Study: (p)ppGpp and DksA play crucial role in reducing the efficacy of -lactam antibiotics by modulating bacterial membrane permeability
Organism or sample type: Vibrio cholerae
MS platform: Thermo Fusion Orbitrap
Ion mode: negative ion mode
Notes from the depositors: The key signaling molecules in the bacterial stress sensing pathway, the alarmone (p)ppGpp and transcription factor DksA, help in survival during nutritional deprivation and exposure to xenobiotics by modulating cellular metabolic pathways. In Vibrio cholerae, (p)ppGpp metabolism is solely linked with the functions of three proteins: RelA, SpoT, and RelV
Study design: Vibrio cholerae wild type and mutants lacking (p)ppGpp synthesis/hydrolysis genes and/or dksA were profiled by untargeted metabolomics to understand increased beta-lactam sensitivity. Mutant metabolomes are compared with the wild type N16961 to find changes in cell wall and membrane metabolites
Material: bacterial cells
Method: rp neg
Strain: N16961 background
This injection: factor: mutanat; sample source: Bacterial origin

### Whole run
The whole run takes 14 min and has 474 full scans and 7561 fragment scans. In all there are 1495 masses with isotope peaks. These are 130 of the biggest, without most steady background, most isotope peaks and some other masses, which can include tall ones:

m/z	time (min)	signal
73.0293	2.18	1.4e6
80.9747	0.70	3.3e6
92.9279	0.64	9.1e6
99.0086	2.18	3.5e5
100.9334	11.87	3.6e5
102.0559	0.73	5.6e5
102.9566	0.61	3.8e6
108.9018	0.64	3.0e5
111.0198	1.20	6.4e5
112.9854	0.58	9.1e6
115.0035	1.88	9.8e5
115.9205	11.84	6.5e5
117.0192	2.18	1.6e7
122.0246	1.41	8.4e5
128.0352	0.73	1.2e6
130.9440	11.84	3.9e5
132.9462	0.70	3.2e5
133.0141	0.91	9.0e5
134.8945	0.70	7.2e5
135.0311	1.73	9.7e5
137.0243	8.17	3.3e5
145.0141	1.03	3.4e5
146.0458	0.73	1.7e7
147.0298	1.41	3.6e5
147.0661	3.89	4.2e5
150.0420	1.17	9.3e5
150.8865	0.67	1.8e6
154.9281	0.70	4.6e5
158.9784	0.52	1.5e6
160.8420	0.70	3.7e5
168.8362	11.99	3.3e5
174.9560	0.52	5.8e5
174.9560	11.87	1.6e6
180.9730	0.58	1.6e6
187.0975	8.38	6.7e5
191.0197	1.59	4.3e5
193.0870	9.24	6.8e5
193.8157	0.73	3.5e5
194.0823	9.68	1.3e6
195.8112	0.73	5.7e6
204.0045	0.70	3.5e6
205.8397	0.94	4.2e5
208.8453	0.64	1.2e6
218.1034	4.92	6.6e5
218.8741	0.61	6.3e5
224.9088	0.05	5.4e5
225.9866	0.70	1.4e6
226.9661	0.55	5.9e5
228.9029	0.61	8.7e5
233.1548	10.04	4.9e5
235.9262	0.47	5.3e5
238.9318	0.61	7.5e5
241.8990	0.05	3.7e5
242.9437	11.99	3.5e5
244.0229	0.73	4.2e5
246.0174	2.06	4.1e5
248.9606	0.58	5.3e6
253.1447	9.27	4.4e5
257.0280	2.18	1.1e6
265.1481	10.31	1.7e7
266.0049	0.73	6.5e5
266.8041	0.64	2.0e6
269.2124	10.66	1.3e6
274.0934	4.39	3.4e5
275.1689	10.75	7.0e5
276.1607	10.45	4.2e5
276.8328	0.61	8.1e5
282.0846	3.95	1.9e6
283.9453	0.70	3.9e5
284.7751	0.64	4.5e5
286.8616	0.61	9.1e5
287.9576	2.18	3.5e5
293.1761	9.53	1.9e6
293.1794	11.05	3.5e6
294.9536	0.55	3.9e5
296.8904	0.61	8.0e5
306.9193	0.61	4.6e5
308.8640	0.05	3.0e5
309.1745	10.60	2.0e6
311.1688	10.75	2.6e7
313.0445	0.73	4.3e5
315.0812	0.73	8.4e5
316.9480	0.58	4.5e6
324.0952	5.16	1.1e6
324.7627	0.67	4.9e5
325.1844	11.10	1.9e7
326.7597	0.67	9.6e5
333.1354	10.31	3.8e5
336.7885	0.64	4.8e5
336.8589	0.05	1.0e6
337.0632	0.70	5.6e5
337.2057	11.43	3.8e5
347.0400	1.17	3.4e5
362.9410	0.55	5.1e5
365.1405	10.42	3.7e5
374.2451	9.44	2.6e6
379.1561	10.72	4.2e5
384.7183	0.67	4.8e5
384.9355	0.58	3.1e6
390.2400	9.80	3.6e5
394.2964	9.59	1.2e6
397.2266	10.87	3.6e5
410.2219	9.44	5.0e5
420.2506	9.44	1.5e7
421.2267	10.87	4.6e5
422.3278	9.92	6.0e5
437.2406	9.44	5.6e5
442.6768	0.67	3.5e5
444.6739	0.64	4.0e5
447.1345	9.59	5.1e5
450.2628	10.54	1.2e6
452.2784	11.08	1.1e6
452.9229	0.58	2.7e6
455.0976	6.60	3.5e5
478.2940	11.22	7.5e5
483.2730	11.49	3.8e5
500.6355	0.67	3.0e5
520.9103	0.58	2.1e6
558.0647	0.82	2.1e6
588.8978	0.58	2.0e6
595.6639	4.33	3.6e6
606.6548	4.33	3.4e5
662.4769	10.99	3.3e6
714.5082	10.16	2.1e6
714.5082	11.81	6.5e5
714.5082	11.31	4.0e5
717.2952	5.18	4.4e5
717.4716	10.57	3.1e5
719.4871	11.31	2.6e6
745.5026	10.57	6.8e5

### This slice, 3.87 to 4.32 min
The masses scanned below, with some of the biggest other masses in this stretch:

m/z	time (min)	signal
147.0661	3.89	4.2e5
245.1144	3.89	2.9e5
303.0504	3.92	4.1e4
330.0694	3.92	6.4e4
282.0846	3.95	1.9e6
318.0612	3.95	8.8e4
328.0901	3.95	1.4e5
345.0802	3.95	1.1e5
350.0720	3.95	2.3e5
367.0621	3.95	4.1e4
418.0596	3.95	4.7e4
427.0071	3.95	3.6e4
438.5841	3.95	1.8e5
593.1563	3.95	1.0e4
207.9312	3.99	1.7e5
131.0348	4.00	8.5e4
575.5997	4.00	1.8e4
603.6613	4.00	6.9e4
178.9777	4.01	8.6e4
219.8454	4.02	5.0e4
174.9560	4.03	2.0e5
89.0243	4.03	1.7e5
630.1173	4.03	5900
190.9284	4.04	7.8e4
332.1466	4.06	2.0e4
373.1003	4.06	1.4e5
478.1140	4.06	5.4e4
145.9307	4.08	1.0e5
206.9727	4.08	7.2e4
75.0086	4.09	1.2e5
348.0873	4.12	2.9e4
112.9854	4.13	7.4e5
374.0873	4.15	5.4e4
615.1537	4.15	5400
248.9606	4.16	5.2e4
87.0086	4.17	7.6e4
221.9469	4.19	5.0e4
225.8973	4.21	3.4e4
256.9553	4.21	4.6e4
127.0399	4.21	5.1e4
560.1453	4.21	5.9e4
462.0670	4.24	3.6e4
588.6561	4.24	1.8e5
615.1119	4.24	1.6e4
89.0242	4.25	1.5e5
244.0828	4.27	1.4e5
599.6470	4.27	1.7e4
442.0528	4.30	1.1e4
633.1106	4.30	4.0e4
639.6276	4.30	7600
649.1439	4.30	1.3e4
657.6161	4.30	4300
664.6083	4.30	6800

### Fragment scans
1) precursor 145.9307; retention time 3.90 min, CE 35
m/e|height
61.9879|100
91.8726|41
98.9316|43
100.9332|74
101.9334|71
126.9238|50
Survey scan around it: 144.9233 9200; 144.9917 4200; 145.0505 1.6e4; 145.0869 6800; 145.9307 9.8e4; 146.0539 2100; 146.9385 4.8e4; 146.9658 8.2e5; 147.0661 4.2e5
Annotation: Likely inorganic or metal-containing ion.

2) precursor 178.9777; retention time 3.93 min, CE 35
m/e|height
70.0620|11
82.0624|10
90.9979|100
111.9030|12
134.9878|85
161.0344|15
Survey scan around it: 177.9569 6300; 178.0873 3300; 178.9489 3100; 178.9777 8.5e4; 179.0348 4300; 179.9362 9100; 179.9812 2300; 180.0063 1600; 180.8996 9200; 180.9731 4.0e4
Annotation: Likely inorganic or metal-containing ion. A better scan would help confirm this.

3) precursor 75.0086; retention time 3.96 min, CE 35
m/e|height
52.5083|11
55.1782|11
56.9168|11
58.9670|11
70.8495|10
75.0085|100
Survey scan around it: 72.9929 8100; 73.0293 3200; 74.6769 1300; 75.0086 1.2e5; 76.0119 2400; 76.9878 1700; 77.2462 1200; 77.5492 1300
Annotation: Ion formula C2H3O3-; adduct and structure open. A better scan would help confirm this.

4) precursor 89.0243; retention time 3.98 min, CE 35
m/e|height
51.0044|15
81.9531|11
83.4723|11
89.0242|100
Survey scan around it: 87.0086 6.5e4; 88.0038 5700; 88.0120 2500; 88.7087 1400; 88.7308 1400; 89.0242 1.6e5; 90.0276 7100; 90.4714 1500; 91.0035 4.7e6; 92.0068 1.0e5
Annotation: Best ion formula, uncertain: C3H5O3-. Possibly formed in the source.

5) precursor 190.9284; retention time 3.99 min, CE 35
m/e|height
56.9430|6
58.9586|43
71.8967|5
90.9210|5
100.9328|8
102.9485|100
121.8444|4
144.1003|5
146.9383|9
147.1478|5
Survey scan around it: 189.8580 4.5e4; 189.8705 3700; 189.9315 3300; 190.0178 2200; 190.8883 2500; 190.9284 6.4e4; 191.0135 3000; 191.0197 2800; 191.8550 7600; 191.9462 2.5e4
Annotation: Likely inorganic or metal-containing ion.

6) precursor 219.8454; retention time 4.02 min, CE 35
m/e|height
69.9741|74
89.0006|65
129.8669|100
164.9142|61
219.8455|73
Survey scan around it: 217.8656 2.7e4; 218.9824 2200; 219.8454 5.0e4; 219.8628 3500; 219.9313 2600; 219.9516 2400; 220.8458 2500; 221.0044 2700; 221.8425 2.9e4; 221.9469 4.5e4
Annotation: Likely inorganic or metal-containing ion.

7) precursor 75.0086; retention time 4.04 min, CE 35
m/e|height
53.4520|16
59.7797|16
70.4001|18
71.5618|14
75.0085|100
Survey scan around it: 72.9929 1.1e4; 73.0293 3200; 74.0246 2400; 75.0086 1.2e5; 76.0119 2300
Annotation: Ion formula C2H3O3-; adduct and structure open. A better scan would help confirm this.

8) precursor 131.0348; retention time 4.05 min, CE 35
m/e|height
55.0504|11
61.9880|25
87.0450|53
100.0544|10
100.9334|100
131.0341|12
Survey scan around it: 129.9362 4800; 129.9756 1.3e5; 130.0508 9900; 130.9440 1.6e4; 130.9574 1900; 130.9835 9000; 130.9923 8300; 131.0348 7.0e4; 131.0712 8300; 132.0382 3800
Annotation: Best ion formula, uncertain: C5H7O4-. Much of the strong signal is not assigned to this ion.

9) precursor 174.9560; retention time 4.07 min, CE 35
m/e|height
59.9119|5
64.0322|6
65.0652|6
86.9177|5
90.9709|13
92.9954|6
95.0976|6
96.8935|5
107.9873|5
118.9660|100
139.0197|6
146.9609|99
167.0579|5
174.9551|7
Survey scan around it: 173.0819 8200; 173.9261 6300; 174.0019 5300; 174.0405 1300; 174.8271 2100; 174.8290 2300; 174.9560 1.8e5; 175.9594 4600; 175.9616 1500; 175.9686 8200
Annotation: Likely calcium adduct ion: CaC3H3O6-.

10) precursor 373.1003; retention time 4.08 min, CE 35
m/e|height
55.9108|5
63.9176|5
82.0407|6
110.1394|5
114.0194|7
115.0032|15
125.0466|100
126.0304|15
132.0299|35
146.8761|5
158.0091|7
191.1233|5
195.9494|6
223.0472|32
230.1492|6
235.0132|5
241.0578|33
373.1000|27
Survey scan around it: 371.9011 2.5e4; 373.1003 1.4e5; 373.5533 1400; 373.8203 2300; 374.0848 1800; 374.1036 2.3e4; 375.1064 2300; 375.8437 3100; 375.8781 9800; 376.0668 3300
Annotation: Tentatively Nc1c(C(=O)NC(CC(=O)O)C(=O)O)ncn1C1OC(CO)C(O)C1O (C13H18N4O9, [M-H]-). Class: Purine nucleosides.
Structure candidates for C13H18N4O9 [M-H]-, most likely first: 0.55 Nc1c(C(=O)NC(CC(=O)O)C(=O)O)ncn1C1OC(CO)C(O)C1O | 0.45 not listed
Peaks: 82.0407 C3H4N3- | 114.0194 C4H4NO3- | 115.0032 C4H3O4- | 125.0466 C4H5N4O- | 126.0304 C4H4N3O2- | 132.0299 C4H6NO4- | 158.0091 C5H4NO5- | 223.0472 C8H7N4O4- | 241.0578 C8H9N4O5- | 373.1000 precursor

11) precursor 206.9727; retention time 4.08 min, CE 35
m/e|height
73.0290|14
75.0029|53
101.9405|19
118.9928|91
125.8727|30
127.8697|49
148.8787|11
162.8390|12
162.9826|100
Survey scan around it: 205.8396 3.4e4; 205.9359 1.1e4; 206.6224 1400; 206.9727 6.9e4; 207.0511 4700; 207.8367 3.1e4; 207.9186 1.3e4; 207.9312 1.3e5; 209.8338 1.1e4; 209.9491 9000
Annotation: Likely inorganic or metal-containing ion.

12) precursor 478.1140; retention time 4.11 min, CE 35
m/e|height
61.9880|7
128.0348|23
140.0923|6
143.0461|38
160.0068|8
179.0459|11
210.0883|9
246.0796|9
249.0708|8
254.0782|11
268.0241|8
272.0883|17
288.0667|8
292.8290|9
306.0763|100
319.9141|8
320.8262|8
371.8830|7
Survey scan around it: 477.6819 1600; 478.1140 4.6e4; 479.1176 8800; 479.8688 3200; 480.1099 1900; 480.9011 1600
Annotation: Formula candidates: C17H24N3O11S-, score 0.25.

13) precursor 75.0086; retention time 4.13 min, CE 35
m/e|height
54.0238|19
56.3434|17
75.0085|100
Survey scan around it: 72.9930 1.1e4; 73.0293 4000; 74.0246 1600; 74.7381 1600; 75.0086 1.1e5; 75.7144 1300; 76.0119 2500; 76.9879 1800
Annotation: Ion formula C2H3O3-; adduct and structure open. A better scan would help confirm this.

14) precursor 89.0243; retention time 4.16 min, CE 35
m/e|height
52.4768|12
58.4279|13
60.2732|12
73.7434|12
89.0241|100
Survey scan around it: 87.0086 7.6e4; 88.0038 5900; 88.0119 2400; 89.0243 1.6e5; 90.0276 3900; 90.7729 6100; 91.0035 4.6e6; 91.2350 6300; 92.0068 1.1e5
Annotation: Best ion formula, uncertain: C3H5O3-. A better scan would help confirm this.

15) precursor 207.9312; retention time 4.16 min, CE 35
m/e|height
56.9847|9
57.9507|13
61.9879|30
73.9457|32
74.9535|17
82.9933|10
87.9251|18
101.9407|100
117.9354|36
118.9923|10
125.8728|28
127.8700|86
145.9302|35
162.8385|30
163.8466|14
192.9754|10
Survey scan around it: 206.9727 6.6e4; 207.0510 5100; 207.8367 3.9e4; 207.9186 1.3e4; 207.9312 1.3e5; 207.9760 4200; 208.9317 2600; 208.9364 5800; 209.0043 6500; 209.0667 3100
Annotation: Likely inorganic or metal-containing ion.

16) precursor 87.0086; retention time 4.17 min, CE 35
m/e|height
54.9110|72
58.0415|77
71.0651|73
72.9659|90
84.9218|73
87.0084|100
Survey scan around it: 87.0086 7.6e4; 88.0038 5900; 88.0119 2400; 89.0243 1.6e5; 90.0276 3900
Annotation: Likely inorganic or metal-containing ion.

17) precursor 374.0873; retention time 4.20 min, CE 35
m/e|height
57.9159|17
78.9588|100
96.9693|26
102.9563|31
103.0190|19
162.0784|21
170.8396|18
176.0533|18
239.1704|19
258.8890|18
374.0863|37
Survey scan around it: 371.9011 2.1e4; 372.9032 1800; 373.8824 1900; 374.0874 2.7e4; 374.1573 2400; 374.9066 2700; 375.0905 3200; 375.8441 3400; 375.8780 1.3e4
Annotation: Best ion formula, uncertain: C12H17N5O7P-.
Structure candidates for C12H18N5O7P [M-H]-, most likely first: 0.09 N(6),N(6)-dimethyl-AMP, CN(C)c1ncnc2c1ncn2C1OC(COP(=O)(O)O)C(O)C1O | 0.04 CCOc1nc(N)c2ncn(C3OC(COP(=O)(O)O)CC3O)c2n1 (in silico) | 0.87 not listed
Peaks: 78.9588 O3P- | 96.9693 H2O4P- | 162.0784 C7H8N5- | 374.0863 precursor

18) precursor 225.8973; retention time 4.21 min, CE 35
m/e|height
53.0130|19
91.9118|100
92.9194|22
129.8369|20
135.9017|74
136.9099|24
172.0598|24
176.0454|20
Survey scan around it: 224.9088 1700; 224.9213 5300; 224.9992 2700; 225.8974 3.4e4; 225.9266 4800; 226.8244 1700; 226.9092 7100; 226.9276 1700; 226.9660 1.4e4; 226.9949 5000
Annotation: Likely inorganic or metal-containing ion.

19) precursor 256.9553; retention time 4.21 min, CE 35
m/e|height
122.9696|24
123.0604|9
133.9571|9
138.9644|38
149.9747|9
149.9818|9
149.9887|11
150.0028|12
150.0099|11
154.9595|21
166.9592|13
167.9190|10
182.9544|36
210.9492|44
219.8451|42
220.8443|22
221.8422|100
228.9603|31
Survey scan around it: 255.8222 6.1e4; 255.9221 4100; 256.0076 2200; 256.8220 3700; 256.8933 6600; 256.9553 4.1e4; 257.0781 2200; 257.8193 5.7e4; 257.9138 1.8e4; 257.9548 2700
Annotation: Likely inorganic or metal-containing ion.

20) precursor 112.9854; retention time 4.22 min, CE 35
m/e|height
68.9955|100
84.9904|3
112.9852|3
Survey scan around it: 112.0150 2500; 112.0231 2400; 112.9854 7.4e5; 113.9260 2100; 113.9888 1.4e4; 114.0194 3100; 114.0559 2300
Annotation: Tentatively Trifluoroacetic acid, O=C(O)C(F)(F)F (C2HF3O2, [M-H]-).
Structure candidates for C2HF3O2 [M-H]-, most likely first: 0.58 Trifluoroacetic acid, O=C(O)C(F)(F)F | 0.42 not listed
Peaks: 68.9955 CF3- | 112.9852 precursor

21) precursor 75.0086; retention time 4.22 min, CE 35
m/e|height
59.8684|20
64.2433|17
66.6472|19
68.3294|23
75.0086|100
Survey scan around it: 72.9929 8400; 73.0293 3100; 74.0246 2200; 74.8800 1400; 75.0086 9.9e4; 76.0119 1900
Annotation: Ion formula C2H3O3-; adduct and structure open. A better scan would help confirm this.

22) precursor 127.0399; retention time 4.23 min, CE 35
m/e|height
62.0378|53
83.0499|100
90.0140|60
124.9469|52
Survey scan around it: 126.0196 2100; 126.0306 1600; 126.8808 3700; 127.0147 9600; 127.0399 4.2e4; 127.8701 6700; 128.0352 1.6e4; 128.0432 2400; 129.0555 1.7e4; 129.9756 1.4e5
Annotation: Best ion formula, uncertain: C6H7O3-.

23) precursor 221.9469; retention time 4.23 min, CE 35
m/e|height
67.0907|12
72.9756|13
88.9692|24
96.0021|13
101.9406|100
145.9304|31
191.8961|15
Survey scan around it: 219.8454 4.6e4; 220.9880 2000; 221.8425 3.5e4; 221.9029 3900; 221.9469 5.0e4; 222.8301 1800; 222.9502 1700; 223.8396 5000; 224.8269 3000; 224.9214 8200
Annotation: Likely metal adduct ion.

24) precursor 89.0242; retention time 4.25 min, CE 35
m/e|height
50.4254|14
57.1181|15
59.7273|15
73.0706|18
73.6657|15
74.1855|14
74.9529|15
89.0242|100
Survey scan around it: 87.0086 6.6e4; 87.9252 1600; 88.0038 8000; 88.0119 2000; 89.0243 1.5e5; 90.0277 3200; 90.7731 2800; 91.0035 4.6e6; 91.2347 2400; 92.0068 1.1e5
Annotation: Ion formula C3H5O3-; adduct and structure open. A better scan would help confirm this. Much of the strong signal is not assigned to this ion.

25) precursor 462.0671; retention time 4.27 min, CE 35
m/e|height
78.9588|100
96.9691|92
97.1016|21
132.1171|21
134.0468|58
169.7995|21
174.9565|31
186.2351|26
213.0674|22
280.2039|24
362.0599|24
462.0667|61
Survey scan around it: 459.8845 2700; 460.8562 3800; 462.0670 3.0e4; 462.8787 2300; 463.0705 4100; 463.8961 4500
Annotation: [M-H]- of C14H18N5O11P, probably N(6)-(1,2-dicarboxyethyl)-AMP, O=C(O)CC(Nc1ncnc2c1ncn2C1OC(COP(=O)(O)O)C(O)C1O)C(=O)O.
Structure candidates for C14H18N5O11P [M-H]-, most likely first: 0.76 N(6)-(1,2-dicarboxyethyl)-AMP, O=C(O)CC(Nc1ncnc2c1ncn2C1OC(COP(=O)(O)O)C(O)C1O)C(=O)O | 0.24 not listed
Peaks: 78.9588 O3P- metaphosphate | 96.9691 H2O4P- dihydrogen phosphate | 97.1016 C7H13- | 134.0468 C5H4N5- deprotonated adenine | 213.0674 C12H9N2O2- | 462.0667 precursor

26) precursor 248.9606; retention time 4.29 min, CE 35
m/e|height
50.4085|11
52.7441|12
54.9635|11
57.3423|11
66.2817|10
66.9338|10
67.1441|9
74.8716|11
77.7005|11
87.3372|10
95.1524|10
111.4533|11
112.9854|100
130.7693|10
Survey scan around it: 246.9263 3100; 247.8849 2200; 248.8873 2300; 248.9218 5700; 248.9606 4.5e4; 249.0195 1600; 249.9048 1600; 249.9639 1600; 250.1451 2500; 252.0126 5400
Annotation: Likely inorganic or metal-containing ion. A better scan would help confirm this.

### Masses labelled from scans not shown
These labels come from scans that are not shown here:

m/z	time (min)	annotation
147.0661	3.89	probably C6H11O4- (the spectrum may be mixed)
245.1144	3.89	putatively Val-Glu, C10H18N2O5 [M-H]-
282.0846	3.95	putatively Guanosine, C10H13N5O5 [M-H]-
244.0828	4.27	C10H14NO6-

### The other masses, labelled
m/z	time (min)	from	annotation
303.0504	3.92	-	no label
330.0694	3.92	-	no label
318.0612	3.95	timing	probably [M+Cl]- of the molecule that gives 282.0846 (putatively Guanosine)
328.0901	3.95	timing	probably [M+HCOO]- of the molecule that gives 282.0846 (putatively Guanosine)
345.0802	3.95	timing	probably [M+NO3]- of the molecule that gives 282.0846 (putatively Guanosine)
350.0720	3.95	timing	probably [M-H+HCOONa]- of the molecule that gives 282.0846 (putatively Guanosine)
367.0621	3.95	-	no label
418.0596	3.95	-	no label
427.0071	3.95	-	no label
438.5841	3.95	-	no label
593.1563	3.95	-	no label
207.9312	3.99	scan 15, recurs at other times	probably an inorganic or metal-containing ion (perhaps background, or a peak's tail)
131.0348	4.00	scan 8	tentatively C5H7O4- (the spectrum may be mixed)
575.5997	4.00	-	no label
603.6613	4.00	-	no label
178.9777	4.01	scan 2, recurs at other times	probably an inorganic or metal-containing ion (perhaps background, or a peak's tail)
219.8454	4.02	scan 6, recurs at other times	probably an inorganic or metal-containing ion (perhaps background, or a peak's tail)
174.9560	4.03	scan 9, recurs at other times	probably a calcium adduct ion (perhaps background, or a peak's tail)
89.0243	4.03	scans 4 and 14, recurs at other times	tentatively C3H5O3- (perhaps background, or a peak's tail)
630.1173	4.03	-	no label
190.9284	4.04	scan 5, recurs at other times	probably an inorganic or metal-containing ion (perhaps background, or a peak's tail)
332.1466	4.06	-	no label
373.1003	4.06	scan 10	tentatively Nc1c(C(=O)NC(CC(=O)O)C(=O)O)ncn1C1OC(CO)C(O)C1O, C13H18N4O9 [M-H]-
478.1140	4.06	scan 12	no label
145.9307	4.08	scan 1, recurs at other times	probably an inorganic or metal-containing ion (perhaps background, or a peak's tail)
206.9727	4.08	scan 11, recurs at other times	probably an inorganic or metal-containing ion (perhaps background, or a peak's tail)
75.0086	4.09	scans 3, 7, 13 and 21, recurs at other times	probably C2H3O3- (perhaps background, or a peak's tail)
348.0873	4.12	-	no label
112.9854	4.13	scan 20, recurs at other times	tentatively Trifluoroacetic acid, C2HF3O2 [M-H]-, usually a lab contaminant (perhaps background, or a peak's tail)
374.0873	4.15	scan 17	tentatively C12H17N5O7P-
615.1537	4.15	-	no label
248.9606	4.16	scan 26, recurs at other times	probably an inorganic or metal-containing ion (perhaps background, or a peak's tail)
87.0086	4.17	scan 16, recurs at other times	probably an inorganic or metal-containing ion (perhaps background, or a peak's tail)
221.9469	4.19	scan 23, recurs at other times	probably a metal adduct ion (perhaps background, or a peak's tail)
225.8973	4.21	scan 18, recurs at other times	probably an inorganic or metal-containing ion (perhaps background, or a peak's tail)
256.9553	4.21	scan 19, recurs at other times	probably an inorganic or metal-containing ion (perhaps background, or a peak's tail)
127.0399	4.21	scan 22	tentatively C6H7O3-
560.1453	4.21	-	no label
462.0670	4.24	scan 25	likely N(6)-(1,2-dicarboxyethyl)-AMP, C14H18N5O11P [M-H]-
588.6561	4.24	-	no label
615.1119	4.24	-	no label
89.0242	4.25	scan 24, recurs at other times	probably C3H5O3- (the spectrum may be mixed) (perhaps background, or a peak's tail)
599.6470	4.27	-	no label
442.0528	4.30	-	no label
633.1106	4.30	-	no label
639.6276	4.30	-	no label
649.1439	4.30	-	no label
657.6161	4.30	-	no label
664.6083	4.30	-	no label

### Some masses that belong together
- At 3.95 min, 5 masses probably come from one molecule, putatively Guanosine (C10H13N5O5): 282.0846 [M-H]-, 328.0901 [M+HCOO]-, 318.0612 [M+Cl]-, 345.0802 [M+NO3]- and 350.0720 [M-H+HCOONa]-.